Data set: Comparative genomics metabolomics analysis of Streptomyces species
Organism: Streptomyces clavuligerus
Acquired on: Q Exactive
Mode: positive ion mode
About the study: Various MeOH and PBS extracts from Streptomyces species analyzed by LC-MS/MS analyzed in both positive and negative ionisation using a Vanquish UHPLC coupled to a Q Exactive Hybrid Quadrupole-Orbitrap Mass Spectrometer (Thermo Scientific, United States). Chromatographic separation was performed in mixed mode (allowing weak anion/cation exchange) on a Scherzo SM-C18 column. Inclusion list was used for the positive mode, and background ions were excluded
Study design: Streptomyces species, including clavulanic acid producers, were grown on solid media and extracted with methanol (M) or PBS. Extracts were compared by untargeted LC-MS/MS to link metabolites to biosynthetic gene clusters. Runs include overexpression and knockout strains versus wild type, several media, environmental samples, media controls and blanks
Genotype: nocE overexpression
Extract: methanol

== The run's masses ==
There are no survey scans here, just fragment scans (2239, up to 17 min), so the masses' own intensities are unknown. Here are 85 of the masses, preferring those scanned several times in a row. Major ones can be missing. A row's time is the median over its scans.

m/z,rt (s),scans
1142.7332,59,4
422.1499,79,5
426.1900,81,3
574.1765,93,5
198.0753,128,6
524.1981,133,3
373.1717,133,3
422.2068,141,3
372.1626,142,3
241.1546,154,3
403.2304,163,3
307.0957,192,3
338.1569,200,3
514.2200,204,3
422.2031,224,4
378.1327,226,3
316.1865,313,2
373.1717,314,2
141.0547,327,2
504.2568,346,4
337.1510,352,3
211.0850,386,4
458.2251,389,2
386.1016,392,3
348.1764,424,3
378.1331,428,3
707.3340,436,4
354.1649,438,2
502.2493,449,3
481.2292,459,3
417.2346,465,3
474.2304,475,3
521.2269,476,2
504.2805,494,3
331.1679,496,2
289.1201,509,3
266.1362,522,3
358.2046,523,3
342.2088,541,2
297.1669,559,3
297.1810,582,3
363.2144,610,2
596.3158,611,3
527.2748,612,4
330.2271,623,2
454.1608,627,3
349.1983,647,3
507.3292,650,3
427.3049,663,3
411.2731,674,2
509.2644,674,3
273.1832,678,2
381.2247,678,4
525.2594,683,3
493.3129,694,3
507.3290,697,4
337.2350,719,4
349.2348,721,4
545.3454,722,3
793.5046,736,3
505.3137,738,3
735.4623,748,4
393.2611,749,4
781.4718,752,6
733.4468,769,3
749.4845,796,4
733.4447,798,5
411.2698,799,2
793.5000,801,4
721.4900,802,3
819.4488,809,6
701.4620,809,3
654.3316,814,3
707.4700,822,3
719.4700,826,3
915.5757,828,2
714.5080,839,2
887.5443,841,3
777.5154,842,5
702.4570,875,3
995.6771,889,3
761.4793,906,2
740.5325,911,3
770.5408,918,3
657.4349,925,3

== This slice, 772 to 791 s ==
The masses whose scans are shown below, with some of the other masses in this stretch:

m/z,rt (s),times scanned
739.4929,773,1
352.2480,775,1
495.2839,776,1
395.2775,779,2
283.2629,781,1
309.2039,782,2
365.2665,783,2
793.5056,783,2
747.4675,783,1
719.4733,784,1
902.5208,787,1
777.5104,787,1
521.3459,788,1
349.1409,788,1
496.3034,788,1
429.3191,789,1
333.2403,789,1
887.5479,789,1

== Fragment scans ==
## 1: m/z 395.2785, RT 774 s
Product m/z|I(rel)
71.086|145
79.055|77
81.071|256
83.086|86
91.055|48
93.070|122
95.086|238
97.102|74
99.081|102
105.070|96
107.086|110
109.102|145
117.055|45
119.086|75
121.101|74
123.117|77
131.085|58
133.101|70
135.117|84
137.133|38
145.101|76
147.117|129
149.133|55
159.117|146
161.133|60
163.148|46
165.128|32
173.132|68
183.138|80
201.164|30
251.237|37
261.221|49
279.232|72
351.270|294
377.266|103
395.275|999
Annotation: By mass alone: 173.132 C13H17+, 165.128 C11H17O+, 163.148 C12H19+, 161.133 C12H17+, 159.117 C12H15+, 149.133 C11H17+, 147.117 C11H15+, 145.101 C11H13+, 137.133 C10H17+, 135.117 C10H15+, 133.101 C10H13+, 131.085 C10H11+, 123.117 C9H15+, 121.101 C9H13+, 119.086 C9H11+, 117.055 C5H9O3+, 109.102 C8H13+, 107.086 C8H11+, 105.070 C8H9+, 99.081 C6H11O+, 97.102 C7H13+, 95.086 C7H11+, 93.070 C7H9+, 91.055 C7H7+, 83.086 C6H11+, 81.071 C6H9+. Commonly read as 91.055 (benzyl or tropylium), though other structures fit.

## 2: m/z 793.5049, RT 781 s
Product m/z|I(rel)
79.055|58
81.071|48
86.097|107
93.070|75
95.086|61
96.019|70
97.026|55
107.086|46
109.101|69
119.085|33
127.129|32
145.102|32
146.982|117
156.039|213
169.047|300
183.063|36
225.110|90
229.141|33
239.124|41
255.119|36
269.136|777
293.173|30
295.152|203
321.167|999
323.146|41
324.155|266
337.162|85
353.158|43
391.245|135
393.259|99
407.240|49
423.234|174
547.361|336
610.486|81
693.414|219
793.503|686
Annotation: By mass alone: 109.101 C8H13+, 95.086 C7H11+, 93.070 C7H9+, 86.097 C5H12N+, 79.055 C6H7+.

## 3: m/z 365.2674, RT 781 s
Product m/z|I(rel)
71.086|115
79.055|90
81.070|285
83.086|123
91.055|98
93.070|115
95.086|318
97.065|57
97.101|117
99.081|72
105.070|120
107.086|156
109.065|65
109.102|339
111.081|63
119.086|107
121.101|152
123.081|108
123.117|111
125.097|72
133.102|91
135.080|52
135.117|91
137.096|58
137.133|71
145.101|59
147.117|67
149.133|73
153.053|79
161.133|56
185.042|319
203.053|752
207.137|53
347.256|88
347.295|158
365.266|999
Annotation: By mass alone: 161.133 C12H17+, 149.133 C11H17+, 147.117 C11H15+, 145.101 C11H13+, 137.133 C10H17+, 137.096 C9H13O+, 135.117 C10H15+, 135.080 C9H11O+, 133.102 C10H13+, 125.097 C8H13O+, 123.117 C9H15+, 123.081 C8H11O+, 121.101 C9H13+, 119.086 C9H11+, 111.081 C7H11O+, 109.102 C8H13+, 109.065 C7H9O+, 107.086 C8H11+, 105.070 C8H9+, 99.081 C6H11O+, 97.101 C7H13+, 97.065 C6H9O+, 95.086 C7H11+, 93.070 C7H9+, 91.055 C7H7+, 81.070 C6H9+.

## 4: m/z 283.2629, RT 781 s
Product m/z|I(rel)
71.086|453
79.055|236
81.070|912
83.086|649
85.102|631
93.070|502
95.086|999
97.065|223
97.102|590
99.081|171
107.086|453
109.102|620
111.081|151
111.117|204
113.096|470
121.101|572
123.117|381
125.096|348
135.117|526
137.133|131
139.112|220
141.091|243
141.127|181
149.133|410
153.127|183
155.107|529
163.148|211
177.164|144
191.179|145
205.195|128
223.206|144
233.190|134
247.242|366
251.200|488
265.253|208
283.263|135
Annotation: Ion C18H35O2+, likely [M+H]+ of C18H34O2; structure open. (p = 0.76).
Peaks: 71.086 C5H11+ | 79.055 C6H7+ | 81.070 C6H9+ | 83.086 C6H11+ | 85.102 C6H13+ | 93.070 C7H9+ | 95.086 C7H11+ | 97.065 C6H9O+ | 97.102 C7H13+ | 99.081 C6H11O+ | 107.086 C8H11+ | 109.102 C8H13+ | 111.081 C7H11O+ | 111.117 C8H15+ | 113.096 C7H13O+ | 121.101 C9H13+ | 123.117 C9H15+ | 125.096 C8H13O+ | 135.117 C10H15+ | 137.133 C10H17+ | 139.112 C9H15O+ | 141.091 C8H13O2+ | 141.127 C9H17O+ | 149.133 C11H17+ | 153.127 C10H17O+ | 155.107 C9H15O2+ | 205.195 C15H25+ | 223.206 C15H27O+ | 247.242 C18H31+ | 265.253 C18H33O+ | 283.263 precursor

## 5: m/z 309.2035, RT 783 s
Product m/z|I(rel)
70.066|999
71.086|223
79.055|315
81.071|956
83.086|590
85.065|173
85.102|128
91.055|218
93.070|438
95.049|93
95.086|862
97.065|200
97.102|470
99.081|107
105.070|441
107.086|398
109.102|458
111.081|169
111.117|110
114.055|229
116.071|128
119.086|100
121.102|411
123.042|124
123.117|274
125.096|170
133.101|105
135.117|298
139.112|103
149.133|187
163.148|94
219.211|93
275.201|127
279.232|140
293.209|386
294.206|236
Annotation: By mass alone: 139.112 C9H15O+, 125.096 C8H13O+, 123.117 C9H15+, 116.071 C5H10NO2+, 111.117 C8H15+, 111.081 C7H11O+, 109.102 C8H13+, 107.086 C8H11+, 105.070 C8H9+, 99.081 C6H11O+, 97.102 C7H13+, 97.065 C6H9O+, 95.086 C7H11+, 95.049 C6H7O+, 93.070 C7H9+, 91.055 C7H7+, 81.071 C6H9+. Commonly read as 91.055 (benzyl or tropylium), though other structures fit.

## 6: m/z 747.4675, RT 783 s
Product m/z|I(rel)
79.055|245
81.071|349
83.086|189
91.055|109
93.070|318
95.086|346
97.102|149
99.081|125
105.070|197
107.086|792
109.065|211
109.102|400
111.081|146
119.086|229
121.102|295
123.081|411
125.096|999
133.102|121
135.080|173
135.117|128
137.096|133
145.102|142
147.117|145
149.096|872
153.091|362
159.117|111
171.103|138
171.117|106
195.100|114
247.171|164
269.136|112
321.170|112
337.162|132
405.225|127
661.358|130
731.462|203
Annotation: Tentative composition C42H67O11+. A better scan would help confirm this. (p = 0.78).
Peaks: 79.055 C6H7+ | 81.071 C6H9+ | 83.086 C6H11+ | 91.055 C7H7+ | 93.070 C7H9+ | 95.086 C7H11+ | 97.102 C7H13+ | 99.081 C6H11O+ | 105.070 C8H9+ | 107.086 C8H11+ | 109.065 C7H9O+ | 109.102 C8H13+ | 111.081 C7H11O+ | 119.086 C9H11+ | 121.102 C9H13+ | 123.081 C8H11O+ | 125.096 C8H13O+ | 133.102 C10H13+ | 135.080 C9H11O+ | 135.117 C10H15+ | 137.096 C9H13O+ | 145.102 C11H13+ | 147.117 C11H15+ | 149.096 C10H13O+ | 153.091 C9H13O2+ | 159.117 C12H15+ | 171.117 C13H15+ | 321.170 C18H25O5+ | 661.358 C36H53O11+

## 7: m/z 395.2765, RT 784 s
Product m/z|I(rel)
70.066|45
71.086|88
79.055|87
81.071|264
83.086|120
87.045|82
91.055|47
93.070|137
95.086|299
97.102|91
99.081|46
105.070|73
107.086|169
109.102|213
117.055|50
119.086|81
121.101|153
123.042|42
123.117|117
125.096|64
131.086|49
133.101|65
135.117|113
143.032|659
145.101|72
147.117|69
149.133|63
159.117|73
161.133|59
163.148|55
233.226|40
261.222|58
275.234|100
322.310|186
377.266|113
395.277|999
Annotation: Precursor loses H2O to 377.266. By mass alone: 163.148 C12H19+, 159.117 C12H15+, 149.133 C11H17+, 147.117 C11H15+, 145.101 C11H13+, 135.117 C10H15+, 133.101 C10H13+, 131.086 C10H11+, 125.096 C8H13O+, 123.117 C9H15+, 121.101 C9H13+, 119.086 C9H11+, 117.055 C5H9O3+, 109.102 C8H13+, 107.086 C8H11+, 105.070 C8H9+, 99.081 C6H11O+, 97.102 C7H13+, 95.086 C7H11+, 93.070 C7H9+, 87.045 C4H7O2+, 83.086 C6H11+.

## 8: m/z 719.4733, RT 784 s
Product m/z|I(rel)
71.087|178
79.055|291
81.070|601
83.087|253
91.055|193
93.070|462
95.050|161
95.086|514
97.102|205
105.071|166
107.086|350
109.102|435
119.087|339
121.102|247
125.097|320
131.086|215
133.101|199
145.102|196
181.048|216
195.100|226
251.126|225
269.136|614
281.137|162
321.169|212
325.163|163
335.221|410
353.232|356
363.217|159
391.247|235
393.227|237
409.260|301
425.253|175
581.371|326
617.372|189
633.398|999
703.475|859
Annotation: By mass alone: 133.101 C10H13+, 131.086 C10H11+, 95.086 C7H11+, 95.050 C6H7O+, 93.070 C7H9+, 81.070 C6H9+.

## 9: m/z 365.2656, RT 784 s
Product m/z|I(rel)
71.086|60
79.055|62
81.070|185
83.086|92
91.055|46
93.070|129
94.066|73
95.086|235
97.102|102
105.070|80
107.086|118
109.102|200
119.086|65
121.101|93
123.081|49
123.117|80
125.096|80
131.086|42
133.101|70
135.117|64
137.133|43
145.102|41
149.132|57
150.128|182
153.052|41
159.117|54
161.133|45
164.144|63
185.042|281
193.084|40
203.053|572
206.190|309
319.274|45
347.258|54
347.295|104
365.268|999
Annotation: By mass alone: 164.144 C11H18N+, 161.133 C12H17+, 159.117 C12H15+, 150.128 C10H16N+, 149.132 C11H17+, 145.102 C11H13+, 137.133 C10H17+, 135.117 C10H15+, 133.101 C10H13+, 131.086 C10H11+, 125.096 C8H13O+, 123.117 C9H15+, 123.081 C8H11O+, 121.101 C9H13+, 119.086 C9H11+, 109.102 C8H13+, 107.086 C8H11+, 105.070 C8H9+, 97.102 C7H13+, 95.086 C7H11+, 94.066 C6H8N+, 93.070 C7H9+, 91.055 C7H7+, 83.086 C6H11+, 81.070 C6H9+.

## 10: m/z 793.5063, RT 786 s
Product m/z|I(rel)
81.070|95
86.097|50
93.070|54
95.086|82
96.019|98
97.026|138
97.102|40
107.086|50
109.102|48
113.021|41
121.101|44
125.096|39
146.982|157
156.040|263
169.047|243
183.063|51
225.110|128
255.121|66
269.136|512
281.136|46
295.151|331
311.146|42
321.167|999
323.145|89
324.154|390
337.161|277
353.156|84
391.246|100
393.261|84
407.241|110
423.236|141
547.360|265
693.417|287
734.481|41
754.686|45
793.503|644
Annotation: By mass alone: 107.086 C8H11+, 95.086 C7H11+, 93.070 C7H9+, 86.097 C5H12N+, 81.070 C6H9+.

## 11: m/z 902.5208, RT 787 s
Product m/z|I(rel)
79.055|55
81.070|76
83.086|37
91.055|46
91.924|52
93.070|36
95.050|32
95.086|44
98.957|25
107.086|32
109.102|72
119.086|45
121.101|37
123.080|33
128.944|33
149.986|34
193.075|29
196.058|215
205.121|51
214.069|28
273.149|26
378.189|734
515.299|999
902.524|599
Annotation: Ion C47H77NNaO14+, likely [M+Na]+ of C47H77NO14; structure open. (p = 0.74).
Peaks: 79.055 C6H7+ | 81.070 C6H9+ | 91.055 C7H7+ | 95.086 C7H11+ | 109.102 C8H13+ | 119.086 C9H11+ | 196.058 C7H11NNaO4+ | 205.121 C11H18NaO2+ | 378.189 C18H29NNaO6+ | 515.299 C28H44NaO7+ | 902.524 precursor

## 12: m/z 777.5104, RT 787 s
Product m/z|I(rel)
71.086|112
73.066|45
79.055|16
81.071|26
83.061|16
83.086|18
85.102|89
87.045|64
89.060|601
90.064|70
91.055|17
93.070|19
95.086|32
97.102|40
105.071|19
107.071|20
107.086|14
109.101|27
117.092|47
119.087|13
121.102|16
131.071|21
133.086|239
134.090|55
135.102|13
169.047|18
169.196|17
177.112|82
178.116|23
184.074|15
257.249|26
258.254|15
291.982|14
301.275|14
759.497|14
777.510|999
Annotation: By mass alone: 133.086 C6H13O3+, 95.086 C7H11+, 89.060 C4H9O2+. Commonly read as 133.086 (polyethylene glycol unit), 89.060 (polyethylene glycol unit), though other structures fit.

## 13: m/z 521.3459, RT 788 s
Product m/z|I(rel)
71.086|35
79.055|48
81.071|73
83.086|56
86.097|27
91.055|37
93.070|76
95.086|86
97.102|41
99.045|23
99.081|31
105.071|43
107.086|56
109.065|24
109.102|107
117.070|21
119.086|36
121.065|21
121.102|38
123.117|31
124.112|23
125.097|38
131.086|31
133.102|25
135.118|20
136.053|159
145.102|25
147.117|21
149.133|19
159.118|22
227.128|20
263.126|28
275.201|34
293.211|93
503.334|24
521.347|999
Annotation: By mass alone: 149.133 C11H17+, 147.117 C11H15+, 145.102 C11H13+, 133.102 C10H13+, 131.086 C10H11+, 125.097 C8H13O+, 124.112 C8H14N+, 123.117 C9H15+, 121.065 C8H9O+, 119.086 C9H11+, 117.070 C9H9+, 109.102 C8H13+, 109.065 C7H9O+, 99.081 C6H11O+, 99.045 C5H7O2+, 95.086 C7H11+, 93.070 C7H9+.

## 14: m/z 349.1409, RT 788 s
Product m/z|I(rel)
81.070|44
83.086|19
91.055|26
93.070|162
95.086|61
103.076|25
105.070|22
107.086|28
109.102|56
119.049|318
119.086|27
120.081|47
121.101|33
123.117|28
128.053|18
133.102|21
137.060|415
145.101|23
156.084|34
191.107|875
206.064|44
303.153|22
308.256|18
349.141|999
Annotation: By mass alone: 137.060 C8H9O2+, 120.081 C8H10N+, 109.102 C8H13+, 95.086 C7H11+, 93.070 C7H9+. Candidate ion formulas, none certain: C20H22NaO4+ 0.12.

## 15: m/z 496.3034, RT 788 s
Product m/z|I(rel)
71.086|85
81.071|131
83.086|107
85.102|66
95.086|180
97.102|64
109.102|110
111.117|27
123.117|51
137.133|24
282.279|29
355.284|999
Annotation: Composition C23H47NO8P+; not identified further. (p = 1.00).
Peaks: 71.086 C5H11+ | 81.071 C6H9+ | 83.086 C6H11+ | 85.102 C6H13+ | 95.086 C7H11+ | 97.102 C7H13+ | 109.102 C8H13+ | 123.117 C9H15+ | 355.284 C21H39O4+

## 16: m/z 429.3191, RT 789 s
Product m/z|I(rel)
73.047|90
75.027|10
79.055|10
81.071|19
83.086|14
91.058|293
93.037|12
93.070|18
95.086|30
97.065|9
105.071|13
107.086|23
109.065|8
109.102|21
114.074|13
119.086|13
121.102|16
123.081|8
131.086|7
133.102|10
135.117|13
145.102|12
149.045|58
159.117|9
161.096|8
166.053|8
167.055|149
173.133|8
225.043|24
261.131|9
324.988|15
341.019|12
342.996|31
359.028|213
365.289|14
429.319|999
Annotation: Reads as siloxane background ion. (p = 0.95)

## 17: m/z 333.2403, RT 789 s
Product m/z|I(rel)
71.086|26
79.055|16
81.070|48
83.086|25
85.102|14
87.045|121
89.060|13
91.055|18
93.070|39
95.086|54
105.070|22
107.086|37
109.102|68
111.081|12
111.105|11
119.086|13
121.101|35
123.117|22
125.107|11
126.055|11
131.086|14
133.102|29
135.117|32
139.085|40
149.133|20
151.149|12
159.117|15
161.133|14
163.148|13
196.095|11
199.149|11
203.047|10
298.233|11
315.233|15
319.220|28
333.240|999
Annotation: Tentative composition C19H34NaO3+. Another ion of the same compound would help confirm this. (p = 0.84).
Peaks: 71.086 C5H11+ | 79.055 C6H7+ | 81.070 C6H9+ | 83.086 C6H11+ | 85.102 C6H13+ | 87.045 C4H7O2+ | 91.055 C7H7+ | 93.070 C7H9+ | 95.086 C7H11+ | 105.070 C8H9+ | 107.086 C8H11+ | 109.102 C8H13+ | 111.081 C7H11O+ | 119.086 C9H11+ | 121.101 C9H13+ | 123.117 C9H15+ | 131.086 C10H11+ | 133.102 C10H13+ | 135.117 C10H15+ | 149.133 C11H17+ | 151.149 C11H19+ | 159.117 C12H15+ | 161.133 C12H17+ | 163.148 C12H19+ | 333.240 precursor

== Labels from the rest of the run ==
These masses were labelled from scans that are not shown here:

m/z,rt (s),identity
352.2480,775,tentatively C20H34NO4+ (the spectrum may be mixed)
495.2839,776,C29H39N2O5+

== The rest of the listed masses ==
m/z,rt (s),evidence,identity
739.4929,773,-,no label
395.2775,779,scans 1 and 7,no label
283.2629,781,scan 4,probably C18H34O2 [M+H]+
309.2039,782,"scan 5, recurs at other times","no label (perhaps background, or a peak's tail)"
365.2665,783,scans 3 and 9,no label
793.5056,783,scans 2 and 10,no label
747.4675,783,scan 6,tentatively C42H67O11+
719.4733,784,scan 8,no label
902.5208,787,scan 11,probably C47H77NO14 [M+Na]+
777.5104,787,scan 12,no label
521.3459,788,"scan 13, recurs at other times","no label (perhaps background, or a peak's tail)"
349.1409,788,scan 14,no label
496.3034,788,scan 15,C23H47NO8P+
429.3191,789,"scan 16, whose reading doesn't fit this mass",no label
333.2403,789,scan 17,tentatively C19H34NaO3+
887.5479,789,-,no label